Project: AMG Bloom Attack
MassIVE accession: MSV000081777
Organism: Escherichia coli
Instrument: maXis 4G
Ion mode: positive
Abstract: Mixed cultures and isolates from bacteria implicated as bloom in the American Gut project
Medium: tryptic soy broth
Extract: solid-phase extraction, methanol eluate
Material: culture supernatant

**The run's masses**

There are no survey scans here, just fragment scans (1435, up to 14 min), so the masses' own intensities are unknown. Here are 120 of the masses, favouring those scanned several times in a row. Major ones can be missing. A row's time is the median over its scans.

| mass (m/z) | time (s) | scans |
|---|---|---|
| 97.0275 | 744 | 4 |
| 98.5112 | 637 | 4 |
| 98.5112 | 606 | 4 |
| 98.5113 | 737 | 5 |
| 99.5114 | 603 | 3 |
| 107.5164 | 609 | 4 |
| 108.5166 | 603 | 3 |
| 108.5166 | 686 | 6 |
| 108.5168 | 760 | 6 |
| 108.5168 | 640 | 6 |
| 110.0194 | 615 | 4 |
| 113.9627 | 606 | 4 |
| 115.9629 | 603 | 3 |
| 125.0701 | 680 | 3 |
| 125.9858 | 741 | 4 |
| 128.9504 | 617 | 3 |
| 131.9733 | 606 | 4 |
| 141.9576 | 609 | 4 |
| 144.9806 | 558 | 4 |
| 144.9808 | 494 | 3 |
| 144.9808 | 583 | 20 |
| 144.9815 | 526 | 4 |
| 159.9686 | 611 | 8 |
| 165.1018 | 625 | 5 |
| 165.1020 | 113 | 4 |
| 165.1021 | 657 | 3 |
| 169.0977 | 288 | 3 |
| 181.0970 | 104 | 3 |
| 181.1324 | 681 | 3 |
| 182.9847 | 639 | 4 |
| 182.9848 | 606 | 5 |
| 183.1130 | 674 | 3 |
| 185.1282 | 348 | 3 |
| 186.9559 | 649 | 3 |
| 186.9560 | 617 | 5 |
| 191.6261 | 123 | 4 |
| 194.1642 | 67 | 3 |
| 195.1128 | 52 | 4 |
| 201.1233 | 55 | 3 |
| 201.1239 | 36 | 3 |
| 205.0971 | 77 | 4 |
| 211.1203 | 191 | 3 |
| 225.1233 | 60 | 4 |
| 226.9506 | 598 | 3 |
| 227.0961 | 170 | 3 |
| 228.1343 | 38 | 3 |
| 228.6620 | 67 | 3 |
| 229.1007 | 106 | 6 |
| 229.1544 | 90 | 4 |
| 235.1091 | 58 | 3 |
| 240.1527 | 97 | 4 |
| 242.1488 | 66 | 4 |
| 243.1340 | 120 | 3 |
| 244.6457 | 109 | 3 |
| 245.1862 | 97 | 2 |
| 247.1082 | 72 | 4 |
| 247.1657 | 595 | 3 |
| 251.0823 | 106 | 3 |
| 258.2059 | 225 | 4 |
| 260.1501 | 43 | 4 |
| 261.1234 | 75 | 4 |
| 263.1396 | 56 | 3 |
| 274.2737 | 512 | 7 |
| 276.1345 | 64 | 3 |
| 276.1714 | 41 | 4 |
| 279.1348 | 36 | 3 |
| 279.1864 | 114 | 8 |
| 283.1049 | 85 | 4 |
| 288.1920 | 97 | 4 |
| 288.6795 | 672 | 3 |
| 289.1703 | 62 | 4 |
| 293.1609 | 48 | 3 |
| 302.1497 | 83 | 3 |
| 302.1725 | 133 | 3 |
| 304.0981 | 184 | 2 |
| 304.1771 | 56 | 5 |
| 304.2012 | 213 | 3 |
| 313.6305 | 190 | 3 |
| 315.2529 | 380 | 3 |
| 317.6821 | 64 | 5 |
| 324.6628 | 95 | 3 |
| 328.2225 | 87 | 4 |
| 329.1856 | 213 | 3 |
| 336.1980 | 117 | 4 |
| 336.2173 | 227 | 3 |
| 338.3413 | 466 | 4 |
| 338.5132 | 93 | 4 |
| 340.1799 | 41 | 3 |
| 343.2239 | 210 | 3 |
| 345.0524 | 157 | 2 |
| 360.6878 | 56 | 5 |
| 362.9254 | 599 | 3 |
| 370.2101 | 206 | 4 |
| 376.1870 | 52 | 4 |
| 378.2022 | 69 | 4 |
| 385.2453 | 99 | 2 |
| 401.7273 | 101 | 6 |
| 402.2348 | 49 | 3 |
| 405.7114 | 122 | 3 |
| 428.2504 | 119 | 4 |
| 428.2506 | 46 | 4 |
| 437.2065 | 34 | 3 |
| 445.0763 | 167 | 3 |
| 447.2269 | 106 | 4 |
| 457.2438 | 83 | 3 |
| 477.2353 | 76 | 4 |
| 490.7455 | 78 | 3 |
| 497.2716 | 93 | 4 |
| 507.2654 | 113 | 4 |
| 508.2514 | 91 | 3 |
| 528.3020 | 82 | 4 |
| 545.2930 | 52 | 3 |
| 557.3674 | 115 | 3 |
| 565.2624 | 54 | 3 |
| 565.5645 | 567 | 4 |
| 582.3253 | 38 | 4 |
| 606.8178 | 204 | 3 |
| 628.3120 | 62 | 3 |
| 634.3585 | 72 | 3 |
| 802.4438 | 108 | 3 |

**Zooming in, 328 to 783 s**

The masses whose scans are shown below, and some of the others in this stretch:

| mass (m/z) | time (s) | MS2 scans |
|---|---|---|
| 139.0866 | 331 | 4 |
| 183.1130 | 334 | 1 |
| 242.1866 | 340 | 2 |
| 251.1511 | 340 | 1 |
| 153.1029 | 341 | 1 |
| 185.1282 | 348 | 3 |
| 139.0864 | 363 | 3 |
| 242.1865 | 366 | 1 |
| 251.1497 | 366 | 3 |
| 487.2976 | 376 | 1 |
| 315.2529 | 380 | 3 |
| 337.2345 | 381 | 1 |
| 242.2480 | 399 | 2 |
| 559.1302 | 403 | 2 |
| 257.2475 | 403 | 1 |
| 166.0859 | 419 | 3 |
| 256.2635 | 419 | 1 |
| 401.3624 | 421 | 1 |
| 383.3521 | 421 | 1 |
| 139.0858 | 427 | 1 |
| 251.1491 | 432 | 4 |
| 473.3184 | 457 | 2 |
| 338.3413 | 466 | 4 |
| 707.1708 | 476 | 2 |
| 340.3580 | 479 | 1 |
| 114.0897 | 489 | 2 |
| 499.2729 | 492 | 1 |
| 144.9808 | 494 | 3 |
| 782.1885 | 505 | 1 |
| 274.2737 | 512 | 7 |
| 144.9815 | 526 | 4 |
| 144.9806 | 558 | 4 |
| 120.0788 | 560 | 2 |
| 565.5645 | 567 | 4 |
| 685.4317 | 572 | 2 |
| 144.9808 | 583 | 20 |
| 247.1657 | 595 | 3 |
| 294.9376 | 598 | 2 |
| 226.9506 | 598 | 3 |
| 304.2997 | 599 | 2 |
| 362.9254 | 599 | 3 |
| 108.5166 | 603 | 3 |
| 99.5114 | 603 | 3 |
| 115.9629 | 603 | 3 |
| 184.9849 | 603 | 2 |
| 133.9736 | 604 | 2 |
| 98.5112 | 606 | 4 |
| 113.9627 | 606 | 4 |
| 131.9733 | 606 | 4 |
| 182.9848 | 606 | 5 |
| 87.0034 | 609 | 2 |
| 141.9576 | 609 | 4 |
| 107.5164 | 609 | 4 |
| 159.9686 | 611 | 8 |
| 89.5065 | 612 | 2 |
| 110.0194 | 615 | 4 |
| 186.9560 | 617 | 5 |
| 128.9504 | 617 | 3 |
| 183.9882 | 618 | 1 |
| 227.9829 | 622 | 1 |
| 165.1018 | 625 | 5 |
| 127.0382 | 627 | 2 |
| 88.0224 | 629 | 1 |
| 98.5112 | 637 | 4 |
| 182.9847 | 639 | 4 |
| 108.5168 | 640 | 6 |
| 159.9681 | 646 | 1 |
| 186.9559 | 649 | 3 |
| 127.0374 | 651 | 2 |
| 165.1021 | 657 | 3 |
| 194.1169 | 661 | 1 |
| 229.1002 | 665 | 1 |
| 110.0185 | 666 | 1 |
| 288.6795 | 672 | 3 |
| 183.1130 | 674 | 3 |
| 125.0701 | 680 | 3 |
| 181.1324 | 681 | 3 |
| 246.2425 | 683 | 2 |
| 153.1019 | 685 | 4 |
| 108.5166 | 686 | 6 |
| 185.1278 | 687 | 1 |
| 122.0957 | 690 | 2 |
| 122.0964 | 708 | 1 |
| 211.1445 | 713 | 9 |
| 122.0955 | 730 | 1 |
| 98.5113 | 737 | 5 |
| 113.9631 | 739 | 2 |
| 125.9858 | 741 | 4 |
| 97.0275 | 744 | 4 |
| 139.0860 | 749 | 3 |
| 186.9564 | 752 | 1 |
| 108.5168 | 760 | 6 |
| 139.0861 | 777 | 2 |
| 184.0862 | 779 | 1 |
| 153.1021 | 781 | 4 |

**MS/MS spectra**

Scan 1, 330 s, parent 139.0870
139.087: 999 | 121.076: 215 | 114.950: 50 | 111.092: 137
C7H11N2O+; most likely C7H10N2O as [M+H]+. No structure assigned.
Annotated peaks: 111.092 C6H11N2+ (CO lost); 121.076 C7H9N2+ (H2O lost); 139.087 C7H11N2O+ (precursor)
Candidates for C7H10N2O [M+H]+, with the chance of each: 2-(4,5-dihydro-1H-imidazol-2-yl)but-3-enal, C=CC(C=O)C1=NCCN1, p=0.13; 4-propyl-2,5-dihydro-1,2-oxazole-5-carbonitrile, CCCC1=CNOC1C#N, p=0.03; something else, p=0.84

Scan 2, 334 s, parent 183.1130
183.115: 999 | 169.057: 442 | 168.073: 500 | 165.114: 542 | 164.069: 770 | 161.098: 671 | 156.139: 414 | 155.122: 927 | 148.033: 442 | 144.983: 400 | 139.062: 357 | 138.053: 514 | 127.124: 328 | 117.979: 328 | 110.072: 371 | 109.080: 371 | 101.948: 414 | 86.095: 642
Tentative composition C9H15N2O2+. This scan alone may not settle the call.

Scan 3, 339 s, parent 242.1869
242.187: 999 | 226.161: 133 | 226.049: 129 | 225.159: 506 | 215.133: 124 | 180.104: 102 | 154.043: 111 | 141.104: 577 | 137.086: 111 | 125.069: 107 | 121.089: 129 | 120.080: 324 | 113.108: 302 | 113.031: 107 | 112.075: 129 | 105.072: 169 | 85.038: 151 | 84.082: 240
Tentative composition C12H24N3O2+. This scan alone may not settle the call.

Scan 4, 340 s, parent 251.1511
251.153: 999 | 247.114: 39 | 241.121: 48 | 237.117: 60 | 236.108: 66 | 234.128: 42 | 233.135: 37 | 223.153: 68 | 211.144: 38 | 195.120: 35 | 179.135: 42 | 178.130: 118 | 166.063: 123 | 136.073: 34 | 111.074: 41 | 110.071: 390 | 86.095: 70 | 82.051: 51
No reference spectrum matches. No formula scored well. Precursor loses CO to 223.153. Small ions: 86.095 C5H12N+. Commonly read as 86.095 (leucine or isoleucine immonium), though other structures fit.

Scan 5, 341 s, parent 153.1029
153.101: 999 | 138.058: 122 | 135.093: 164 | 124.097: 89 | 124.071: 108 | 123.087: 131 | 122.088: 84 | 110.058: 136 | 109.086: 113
C8H13N2O+; most likely C8H12N2O as [M+H]+. No structure assigned.

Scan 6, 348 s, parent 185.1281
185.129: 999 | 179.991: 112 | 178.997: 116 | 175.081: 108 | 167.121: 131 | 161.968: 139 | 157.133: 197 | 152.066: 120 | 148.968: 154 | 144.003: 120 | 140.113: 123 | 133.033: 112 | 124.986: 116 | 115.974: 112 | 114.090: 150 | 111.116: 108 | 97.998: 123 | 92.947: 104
Tentative composition C9H17N2O2+. This scan alone may not settle the call.

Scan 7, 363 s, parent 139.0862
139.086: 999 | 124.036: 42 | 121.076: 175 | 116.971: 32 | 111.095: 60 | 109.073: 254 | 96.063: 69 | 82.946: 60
Composition C7H11N2O+; not identified further. This scan alone may not settle the call.

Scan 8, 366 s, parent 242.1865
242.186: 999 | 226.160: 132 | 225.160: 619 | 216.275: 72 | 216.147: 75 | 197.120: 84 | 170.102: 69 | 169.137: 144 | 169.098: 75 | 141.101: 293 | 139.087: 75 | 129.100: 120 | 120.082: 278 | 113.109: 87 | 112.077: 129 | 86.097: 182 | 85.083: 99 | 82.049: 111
Tentative composition C12H24N3O2+.
Annotated peaks: 86.097 C5H12N+; 112.077 C6H10NO+; 120.082 C8H10N+; 139.087 C7H11N2O+; 141.101 C7H13N2O+; 169.098 C8H13N2O2+ (C4H11N lost); 225.160 C12H21N2O2+ (NH3 lost); 242.186 C12H24N3O2+ (precursor)
Candidates for C12H23N3O2 [M+H]+, with the chance of each: 3-(4-aminobutyl)-6-(2-methylpropyl)piperazine-2,5-dione, CC(C)CC1NC(=O)C(CCCCN)NC1=O, p=0.14; something else, p=0.86

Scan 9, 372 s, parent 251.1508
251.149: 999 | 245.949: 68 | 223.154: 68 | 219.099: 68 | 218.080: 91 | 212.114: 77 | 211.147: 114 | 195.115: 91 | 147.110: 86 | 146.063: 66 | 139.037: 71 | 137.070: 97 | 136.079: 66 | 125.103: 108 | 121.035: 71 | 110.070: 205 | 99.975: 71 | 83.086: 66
Tentative composition C12H19N4O2+. This scan alone may not settle the call.

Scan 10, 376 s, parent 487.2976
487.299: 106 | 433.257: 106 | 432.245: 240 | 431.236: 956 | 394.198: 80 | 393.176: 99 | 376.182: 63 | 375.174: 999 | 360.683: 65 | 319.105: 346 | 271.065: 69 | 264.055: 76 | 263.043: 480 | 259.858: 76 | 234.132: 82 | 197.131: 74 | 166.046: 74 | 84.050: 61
Tentative composition C29H44O4P+.
Annotated peaks: 197.131 C15H17+; 263.043 C13H12O4P+; 319.105 C17H20O4P+; 431.236 C25H36O4P+ (C4H8 lost); 487.299 C29H44O4P+ (precursor)
Candidates for C29H43O4P [M+H]+, with the chance of each: CC(C)(C)c1cc2c(c(C(C)(C)C)c1)OP(=O)(O)Oc1c(cc(C(C)(C)C)cc1C(C)(C)C)C2, p=0.38; something else, p=0.62

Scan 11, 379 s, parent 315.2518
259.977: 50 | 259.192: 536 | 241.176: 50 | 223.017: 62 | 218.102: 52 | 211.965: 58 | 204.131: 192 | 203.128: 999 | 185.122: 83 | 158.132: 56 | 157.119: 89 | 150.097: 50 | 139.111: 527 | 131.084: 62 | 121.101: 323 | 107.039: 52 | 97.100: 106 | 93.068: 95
[M+H]+ of C18H34O4; best candidate, uncertain: Dibutyl sebacate, CCCCOC(=O)CCCCCCCCC(=O)OCCCC. Class: Fatty Acyls. This scan alone may not settle the call.
Annotated peaks: 93.068 C7H9+; 97.100 C7H13+; 121.101 C9H13+; 131.084 C10H11+; 139.111 C9H15O+; 203.128 C10H19O4+; 241.176 C14H25O3+ (C4H10O lost)
Candidates for C18H34O4 [M+H]+, with the chance of each: Dibutyl sebacate, CCCCOC(=O)CCCCCCCCC(=O)OCCCC, p=0.53; 10-O-butan-2-yl 1-O-butyl decanedioate, CCCCOC(=O)CCCCCCCCC(=O)OC(C)CC, p=0.04; 10-octoxy-10-oxodecanoic acid, CCCCCCCCOC(=O)CCCCCCCCC(=O)O, p=0.03; something else, p=0.40

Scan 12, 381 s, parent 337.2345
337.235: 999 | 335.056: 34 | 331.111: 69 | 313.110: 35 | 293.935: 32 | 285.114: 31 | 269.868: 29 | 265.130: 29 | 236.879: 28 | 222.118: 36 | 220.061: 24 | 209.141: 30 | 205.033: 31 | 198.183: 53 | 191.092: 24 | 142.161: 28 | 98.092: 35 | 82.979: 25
Elutes with scan 11, and the two masses fit one molecule, C18H34O4, as [M+H]+ there and [M+Na]+ here. The ion is then C18H34NaO4+.

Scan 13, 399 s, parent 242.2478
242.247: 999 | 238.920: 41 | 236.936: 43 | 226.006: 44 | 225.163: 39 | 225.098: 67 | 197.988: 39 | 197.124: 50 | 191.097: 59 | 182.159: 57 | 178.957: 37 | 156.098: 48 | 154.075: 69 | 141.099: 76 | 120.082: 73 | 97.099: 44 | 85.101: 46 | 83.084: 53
Composition C15H32NO+; not identified further. This scan alone may not settle the call.

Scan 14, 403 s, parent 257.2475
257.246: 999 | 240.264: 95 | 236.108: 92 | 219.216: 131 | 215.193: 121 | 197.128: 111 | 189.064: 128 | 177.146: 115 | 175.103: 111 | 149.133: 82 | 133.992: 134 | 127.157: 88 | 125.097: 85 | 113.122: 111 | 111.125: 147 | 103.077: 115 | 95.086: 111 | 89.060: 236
Tentative composition C16H33O2+.

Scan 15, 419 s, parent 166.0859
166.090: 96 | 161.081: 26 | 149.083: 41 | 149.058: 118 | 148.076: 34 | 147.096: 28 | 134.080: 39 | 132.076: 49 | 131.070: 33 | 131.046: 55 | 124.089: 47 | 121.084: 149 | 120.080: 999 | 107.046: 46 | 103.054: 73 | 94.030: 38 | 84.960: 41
Likely Phenylalanine, NC(Cc1ccccc1)C(=O)O (C9H11NO2, [M+H]+). Class: Carboxylic acids and derivatives. This scan alone may not settle the call.
Annotated peaks: 103.054 C8H7+ (CH5NO2 lost); 120.080 C8H10N+ phenylalanine immonium; 149.058 C9H9O2+ (NH3 lost)
Candidates for C9H11NO2 [M+H]+, with the chance of each: Phenylalanine, NC(Cc1ccccc1)C(=O)O, p=0.84; something else, p=0.16

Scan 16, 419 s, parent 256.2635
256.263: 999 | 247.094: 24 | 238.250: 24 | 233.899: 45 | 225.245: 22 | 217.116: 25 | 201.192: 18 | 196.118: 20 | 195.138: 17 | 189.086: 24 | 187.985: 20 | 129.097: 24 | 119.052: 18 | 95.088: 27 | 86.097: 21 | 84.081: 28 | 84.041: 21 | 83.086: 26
Tentative composition C16H34NO+.

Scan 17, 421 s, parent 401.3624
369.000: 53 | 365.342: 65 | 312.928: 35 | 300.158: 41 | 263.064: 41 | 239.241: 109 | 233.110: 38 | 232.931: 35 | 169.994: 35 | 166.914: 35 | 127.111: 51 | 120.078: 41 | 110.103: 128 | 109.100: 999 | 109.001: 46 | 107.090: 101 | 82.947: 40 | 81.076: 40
Tentative composition C24H49O4+.
Annotated peaks: 109.100 C8H13+; 127.111 C8H15O+; 365.342 C24H45O2+ (2 H2O lost)

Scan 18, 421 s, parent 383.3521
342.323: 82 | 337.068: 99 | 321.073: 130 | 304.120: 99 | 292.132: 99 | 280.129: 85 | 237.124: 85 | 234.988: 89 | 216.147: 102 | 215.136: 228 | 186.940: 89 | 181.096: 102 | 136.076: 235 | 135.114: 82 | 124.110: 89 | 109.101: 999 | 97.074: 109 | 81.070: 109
Tentative composition C24H47O3+. This scan alone may not settle the call.
Annotated peaks: 81.070 C6H9+; 109.101 C8H13+; 135.114 C10H15+

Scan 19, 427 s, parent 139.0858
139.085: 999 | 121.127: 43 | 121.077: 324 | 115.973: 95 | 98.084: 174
Composition C7H11N2O+; not identified further. This scan alone may not settle the call.

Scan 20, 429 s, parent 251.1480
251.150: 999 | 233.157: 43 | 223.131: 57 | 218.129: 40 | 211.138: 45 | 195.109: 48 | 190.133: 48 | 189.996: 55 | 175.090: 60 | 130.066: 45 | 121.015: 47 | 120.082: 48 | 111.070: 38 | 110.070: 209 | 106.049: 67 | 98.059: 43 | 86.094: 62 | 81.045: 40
Tentative composition C12H19N4O2+. This scan alone may not settle the call.

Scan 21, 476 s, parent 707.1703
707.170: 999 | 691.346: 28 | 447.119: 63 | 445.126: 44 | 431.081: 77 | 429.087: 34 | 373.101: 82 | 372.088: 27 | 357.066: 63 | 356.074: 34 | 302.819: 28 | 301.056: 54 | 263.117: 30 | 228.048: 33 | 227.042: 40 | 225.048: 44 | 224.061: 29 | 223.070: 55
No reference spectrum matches. No formula scored well.

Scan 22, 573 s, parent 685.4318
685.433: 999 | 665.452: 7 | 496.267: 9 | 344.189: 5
Likely Tris(2,4-di-tert-butylphenyl)phosphate, CC(C)(C)c1ccc(OP(=O)(Oc2ccc(C(C)(C)C)cc2C(C)(C)C)Oc2ccc(C(C)(C)C)cc2C(C)(C)C)c(C(C)(C)C)c1 (C42H63O4P, [M+Na]+). Another ion of the same compound would help confirm this.

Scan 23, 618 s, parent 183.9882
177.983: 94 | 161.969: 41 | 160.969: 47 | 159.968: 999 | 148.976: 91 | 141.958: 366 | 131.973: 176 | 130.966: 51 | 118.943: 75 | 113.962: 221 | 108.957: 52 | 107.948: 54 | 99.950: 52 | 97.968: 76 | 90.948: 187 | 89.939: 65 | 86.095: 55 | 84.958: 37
Reads as inorganic or metal-containing ion.

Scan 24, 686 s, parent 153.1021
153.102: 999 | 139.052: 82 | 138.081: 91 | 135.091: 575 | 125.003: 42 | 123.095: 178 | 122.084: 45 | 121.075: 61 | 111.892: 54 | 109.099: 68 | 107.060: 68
C8H13N2O+; most likely C8H12N2O as [M+H]+. No structure assigned.
Annotated peaks: 107.060 C6H7N2+ (C2H6O lost); 121.075 C7H9N2+ (CH4O lost); 135.091 C8H11N2+ (H2O lost); 153.102 C8H13N2O+ (precursor)

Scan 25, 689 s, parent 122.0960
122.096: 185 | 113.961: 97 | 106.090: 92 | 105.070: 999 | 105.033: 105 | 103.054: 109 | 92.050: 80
Composition C8H12N+; not identified further.
Annotated peaks: 92.050 C6H6N+ (C2H6 lost); 105.070 C8H9+ (NH3 lost); 122.096 C8H12N+ (precursor)

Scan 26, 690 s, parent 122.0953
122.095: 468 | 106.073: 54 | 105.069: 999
Composition C8H12N+; not identified further. Class: Benzene and substituted derivatives.
Annotated peaks: 105.069 C8H9+ (NH3 lost); 122.095 C8H12N+ (precursor)

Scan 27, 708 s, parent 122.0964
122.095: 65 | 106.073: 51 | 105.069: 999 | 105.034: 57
Composition C8H12N+; not identified further.
Annotated peaks: 105.069 C8H9+ (NH3 lost); 122.095 C8H12N+ (precursor)

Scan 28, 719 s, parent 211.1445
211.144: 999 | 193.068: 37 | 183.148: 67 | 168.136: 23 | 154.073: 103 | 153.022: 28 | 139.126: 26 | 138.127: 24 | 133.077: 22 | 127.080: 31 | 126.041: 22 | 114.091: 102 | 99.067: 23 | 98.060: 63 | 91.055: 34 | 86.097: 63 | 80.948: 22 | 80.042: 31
Cyclo(proline-leucine), CC(C)CC1NC(=O)C2CCCN2C1=O or a close isomer (C11H18N2O2, [M+H]+). Class: Carboxylic acids and derivatives.
Annotated peaks: 86.097 C5H12N+; 91.055 C7H7+; 98.060 C5H8NO+; 114.091 C6H12NO+ (C5H7NO lost); 133.077 C8H9N2+; 138.127 C9H16N+ (C2H3NO2 lost); 168.136 C10H18NO+ (HNCO lost); 183.148 C10H19N2O+ (CO lost); 211.144 C11H19N2O2+ (precursor)
Candidates for C11H18N2O2 [M+H]+, with the chance of each: Cyclo(proline-leucine), CC(C)CC1NC(=O)C2CCCN2C1=O, p=0.45; CCCCC1NC(=O)C2CCCN2C1=O, p=0.05; something else, p=0.50

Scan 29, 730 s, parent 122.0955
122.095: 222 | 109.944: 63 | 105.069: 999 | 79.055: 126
Composition C8H12N+; not identified further.
Annotated peaks: 79.055 C6H7+ (C2H5N lost); 105.069 C8H9+ (NH3 lost); 122.095 C8H12N+ (precursor)

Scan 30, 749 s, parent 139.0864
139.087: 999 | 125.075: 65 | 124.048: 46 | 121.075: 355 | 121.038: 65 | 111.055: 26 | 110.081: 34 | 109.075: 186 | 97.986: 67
C7H11N2O+; most likely C7H10N2O as [M+H]+. No structure assigned.
Annotated peaks: 109.075 C6H9N2+ (CH2O lost); 111.055 C5H7N2O+ (C2H4 lost); 121.075 C7H9N2+ (H2O lost); 139.087 C7H11N2O+ (precursor)
Candidates for C7H10N2O [M+H]+, with the chance of each: (5-cyclopropyl-1H-imidazol-2-yl)methanol, OCc1ncc(C2CC2)[nH]1, p=0.14; 3-(1-methylimidazol-2-yl)prop-2-en-1-ol, Cn1ccnc1C=CCO, p=0.09; 3-(2-methyl-1H-imidazol-5-yl)prop-2-en-1-ol, Cc1ncc(C=CCO)[nH]1, p=0.09; (5,6-dimethylpyrazin-2-yl)methanol, Cc1ncc(CO)nc1C, p=0.05; (5,6-dimethylpyrimidin-4-yl)methanol, Cc1ncnc(CO)c1C, p=0.03; something else, p=0.60

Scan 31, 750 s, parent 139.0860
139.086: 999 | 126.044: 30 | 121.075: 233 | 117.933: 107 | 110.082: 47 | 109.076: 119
C7H11N2O+; most likely C7H10N2O as [M+H]+. No structure assigned.
Annotated peaks: 109.076 C6H9N2+ (CH2O lost); 121.075 C7H9N2+ (H2O lost); 139.086 C7H11N2O+ (precursor)
Candidates for C7H10N2O [M+H]+, with the chance of each: (5-cyclopropyl-1H-imidazol-2-yl)methanol, OCc1ncc(C2CC2)[nH]1, p=0.10; (5,6-dimethylpyrimidin-4-yl)methanol, Cc1ncnc(CO)c1C, p=0.05; 3-(2-methyl-1H-imidazol-5-yl)prop-2-en-1-ol, Cc1ncc(C=CCO)[nH]1, p=0.05; something else, p=0.80

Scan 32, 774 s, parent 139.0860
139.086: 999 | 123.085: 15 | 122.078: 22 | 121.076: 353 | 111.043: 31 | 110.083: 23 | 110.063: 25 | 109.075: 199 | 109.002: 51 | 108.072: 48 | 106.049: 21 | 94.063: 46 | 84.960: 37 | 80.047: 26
C7H11N2O+; most likely C7H10N2O as [M+H]+. No structure assigned.
Annotated peaks: 80.047 C5H6N+ (C2H5NO lost); 94.063 C6H8N+ (CH3NO lost); 109.075 C6H9N2+ (CH2O lost); 121.076 C7H9N2+ (H2O lost); 139.086 C7H11N2O+ (precursor)
Candidates for C7H10N2O [M+H]+, with the chance of each: 2-(3-methylpyrazin-2-yl)ethanol, Cc1nccnc1CCO, p=0.15; 2-(6-methylpyrazin-2-yl)ethanol, Cc1cncc(CCO)n1, p=0.15; 2-(5-methylpyrazin-2-yl)ethanol, Cc1cnc(CCO)cn1, p=0.05; 3-(2-methyl-1H-imidazol-5-yl)prop-2-en-1-ol, Cc1ncc(C=CCO)[nH]1, p=0.03; something else, p=0.62

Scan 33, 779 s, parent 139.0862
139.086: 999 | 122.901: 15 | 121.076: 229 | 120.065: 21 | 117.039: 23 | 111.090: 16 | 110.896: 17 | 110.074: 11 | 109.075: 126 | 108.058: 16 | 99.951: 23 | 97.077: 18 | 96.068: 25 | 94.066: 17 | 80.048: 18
Tentative composition C7H11N2O+.
Annotated peaks: 80.048 C5H6N+ (C2H5NO lost); 94.066 C6H8N+ (CH3NO lost); 109.075 C6H9N2+ (CH2O lost); 111.090 C6H11N2+ (CO lost); 121.076 C7H9N2+ (H2O lost); 139.086 C7H11N2O+ (precursor)

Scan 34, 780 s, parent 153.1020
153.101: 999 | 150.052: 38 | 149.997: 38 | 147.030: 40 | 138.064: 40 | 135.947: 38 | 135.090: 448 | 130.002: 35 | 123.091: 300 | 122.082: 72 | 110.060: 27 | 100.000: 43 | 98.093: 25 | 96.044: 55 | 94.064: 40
Composition C8H13N2O+; not identified further.
Annotated peaks: 94.064 C6H8N+ (C2H5NO lost); 96.044 C5H6NO+ (C3H7N lost); 110.060 C6H8NO+ (C2H5N lost); 123.091 C7H11N2+ (CH2O lost); 135.090 C8H11N2+ (H2O lost); 153.101 C8H13N2O+ (precursor)

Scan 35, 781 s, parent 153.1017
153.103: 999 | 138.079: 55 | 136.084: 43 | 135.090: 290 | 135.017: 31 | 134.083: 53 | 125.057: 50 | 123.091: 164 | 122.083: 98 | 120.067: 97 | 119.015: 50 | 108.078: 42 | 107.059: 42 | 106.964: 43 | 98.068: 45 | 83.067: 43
C8H13N2O+; most likely C8H12N2O as [M+H]+. No structure assigned.
Annotated peaks: 107.059 C6H7N2+ (C2H6O lost); 123.091 C7H11N2+ (CH2O lost); 135.090 C8H11N2+ (H2O lost); 153.103 C8H13N2O+ (precursor)
Candidates for C8H12N2O [M+H]+, with the chance of each: CCc1cncc(CCO)n1 (in silico), p=0.07; CCc1cnc(CCO)cn1 (in silico), p=0.05; Cc1cnc(CCO)c(C)n1 (in silico), p=0.05; something else, p=0.83

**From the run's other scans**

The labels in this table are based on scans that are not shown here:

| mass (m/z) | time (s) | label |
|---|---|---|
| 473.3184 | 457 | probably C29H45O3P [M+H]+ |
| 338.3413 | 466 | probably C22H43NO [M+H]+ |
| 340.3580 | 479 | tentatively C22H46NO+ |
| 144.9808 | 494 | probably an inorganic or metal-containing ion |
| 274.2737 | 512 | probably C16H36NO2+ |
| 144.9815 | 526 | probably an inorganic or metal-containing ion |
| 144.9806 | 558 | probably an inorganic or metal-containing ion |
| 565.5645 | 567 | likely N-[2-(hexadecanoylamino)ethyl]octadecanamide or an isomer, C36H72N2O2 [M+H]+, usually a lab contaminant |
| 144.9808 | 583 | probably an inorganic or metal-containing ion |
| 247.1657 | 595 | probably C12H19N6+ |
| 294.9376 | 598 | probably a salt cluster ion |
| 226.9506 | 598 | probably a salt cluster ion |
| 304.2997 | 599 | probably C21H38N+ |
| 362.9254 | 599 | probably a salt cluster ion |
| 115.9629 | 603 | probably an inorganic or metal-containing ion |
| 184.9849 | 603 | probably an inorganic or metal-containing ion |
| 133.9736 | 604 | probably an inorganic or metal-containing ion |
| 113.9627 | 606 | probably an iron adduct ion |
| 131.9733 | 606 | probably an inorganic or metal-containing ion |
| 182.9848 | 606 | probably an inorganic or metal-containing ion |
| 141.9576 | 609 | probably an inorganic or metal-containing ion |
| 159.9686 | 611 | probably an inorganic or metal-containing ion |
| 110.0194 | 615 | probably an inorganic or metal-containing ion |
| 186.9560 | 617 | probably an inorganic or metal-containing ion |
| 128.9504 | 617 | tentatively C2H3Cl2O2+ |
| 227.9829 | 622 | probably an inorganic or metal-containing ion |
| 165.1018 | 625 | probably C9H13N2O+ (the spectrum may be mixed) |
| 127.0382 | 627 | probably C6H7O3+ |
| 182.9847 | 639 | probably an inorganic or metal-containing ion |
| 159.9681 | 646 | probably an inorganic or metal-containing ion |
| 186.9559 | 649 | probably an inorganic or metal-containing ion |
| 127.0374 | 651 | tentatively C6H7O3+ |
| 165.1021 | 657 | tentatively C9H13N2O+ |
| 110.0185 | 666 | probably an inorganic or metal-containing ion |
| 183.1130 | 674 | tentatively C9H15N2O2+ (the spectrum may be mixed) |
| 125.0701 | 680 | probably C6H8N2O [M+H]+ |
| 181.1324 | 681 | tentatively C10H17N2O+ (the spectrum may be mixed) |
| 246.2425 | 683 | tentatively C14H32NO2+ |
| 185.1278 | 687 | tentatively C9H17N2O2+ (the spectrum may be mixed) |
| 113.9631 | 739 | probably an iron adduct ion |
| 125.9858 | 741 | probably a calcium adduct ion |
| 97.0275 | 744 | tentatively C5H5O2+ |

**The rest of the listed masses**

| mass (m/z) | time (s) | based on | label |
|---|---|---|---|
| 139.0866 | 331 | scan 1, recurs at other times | probably C7H10N2O [M+H]+ (perhaps background, or a peak's tail) |
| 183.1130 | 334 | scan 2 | tentatively C9H15N2O2+ |
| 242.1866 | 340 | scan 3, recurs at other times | tentatively C12H24N3O2+ (perhaps background, or a peak's tail) |
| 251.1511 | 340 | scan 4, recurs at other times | unknown (perhaps background, or a peak's tail) |
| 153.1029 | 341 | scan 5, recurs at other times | probably C8H12N2O [M+H]+ (perhaps background, or a peak's tail) |
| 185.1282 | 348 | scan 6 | tentatively C9H17N2O2+ |
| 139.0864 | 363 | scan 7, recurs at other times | probably C7H11N2O+ (perhaps background, or a peak's tail) |
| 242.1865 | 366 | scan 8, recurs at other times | tentatively C12H24N3O2+ (perhaps background, or a peak's tail) |
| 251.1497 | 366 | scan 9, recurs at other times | tentatively C12H19N4O2+ (perhaps background, or a peak's tail) |
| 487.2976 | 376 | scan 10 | tentatively C29H44O4P+ |
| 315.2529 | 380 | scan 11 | tentatively Dibutyl sebacate, C18H34O4 [M+H]+, usually a lab contaminant |
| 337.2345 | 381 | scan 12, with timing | probably [M+Na]+ of the molecule that gives 315.2529 (tentatively Dibutyl sebacate), usually a lab contaminant |
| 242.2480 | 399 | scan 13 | probably C15H32NO+ |
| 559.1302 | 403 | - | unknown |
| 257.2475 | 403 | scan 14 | tentatively C16H33O2+ |
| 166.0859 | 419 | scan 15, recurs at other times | likely Phenylalanine, C9H11NO2 [M+H]+ (perhaps background, or a peak's tail) |
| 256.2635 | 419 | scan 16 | tentatively C16H34NO+ |
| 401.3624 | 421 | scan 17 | tentatively C24H49O4+ |
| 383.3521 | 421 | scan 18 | tentatively C24H47O3+ |
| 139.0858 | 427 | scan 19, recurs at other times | probably C7H11N2O+ (perhaps background, or a peak's tail) |
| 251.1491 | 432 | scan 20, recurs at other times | tentatively C12H19N4O2+ (perhaps background, or a peak's tail) |
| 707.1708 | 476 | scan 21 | unknown |
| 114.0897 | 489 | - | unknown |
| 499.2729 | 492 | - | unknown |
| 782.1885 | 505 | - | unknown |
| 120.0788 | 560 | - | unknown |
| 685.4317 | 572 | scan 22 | likely Tris(2,4-di-tert-butylphenyl)phosphate, C42H63O4P [M+Na]+, usually a lab contaminant |
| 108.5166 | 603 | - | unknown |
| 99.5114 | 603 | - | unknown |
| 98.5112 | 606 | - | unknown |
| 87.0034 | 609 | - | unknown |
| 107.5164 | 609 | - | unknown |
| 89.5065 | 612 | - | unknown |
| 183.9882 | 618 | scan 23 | probably an inorganic or metal-containing ion |
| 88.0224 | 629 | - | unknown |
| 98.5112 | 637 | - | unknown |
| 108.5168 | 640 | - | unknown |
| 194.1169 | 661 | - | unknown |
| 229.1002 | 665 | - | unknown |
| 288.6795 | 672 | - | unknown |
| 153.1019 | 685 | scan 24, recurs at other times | probably C8H12N2O [M+H]+ (perhaps background, or a peak's tail) |
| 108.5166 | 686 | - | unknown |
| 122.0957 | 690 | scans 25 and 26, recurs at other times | C8H12N+ (perhaps background, or a peak's tail) |
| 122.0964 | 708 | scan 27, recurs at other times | C8H12N+ (perhaps background, or a peak's tail) |
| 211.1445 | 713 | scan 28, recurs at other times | Cyclo(proline-leucine) or an isomer, C11H18N2O2 [M+H]+ (perhaps background, or a peak's tail) |
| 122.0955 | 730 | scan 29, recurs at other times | C8H12N+ (perhaps background, or a peak's tail) |
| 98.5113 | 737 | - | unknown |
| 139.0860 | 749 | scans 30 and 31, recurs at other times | probably C7H10N2O [M+H]+ (perhaps background, or a peak's tail) |
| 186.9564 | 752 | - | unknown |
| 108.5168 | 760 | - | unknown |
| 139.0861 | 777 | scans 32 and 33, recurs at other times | probably C7H10N2O [M+H]+ (perhaps background, or a peak's tail) |
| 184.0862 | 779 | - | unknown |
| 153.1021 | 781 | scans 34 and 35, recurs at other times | probably C8H12N2O [M+H]+ (perhaps background, or a peak's tail) |

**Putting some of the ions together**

- At 380 s, 2 masses probably come from one molecule, tentatively Dibutyl sebacate (C18H34O4), usually a lab contaminant: 315.2529 [M+H]+ and 337.2345 [M+Na]+.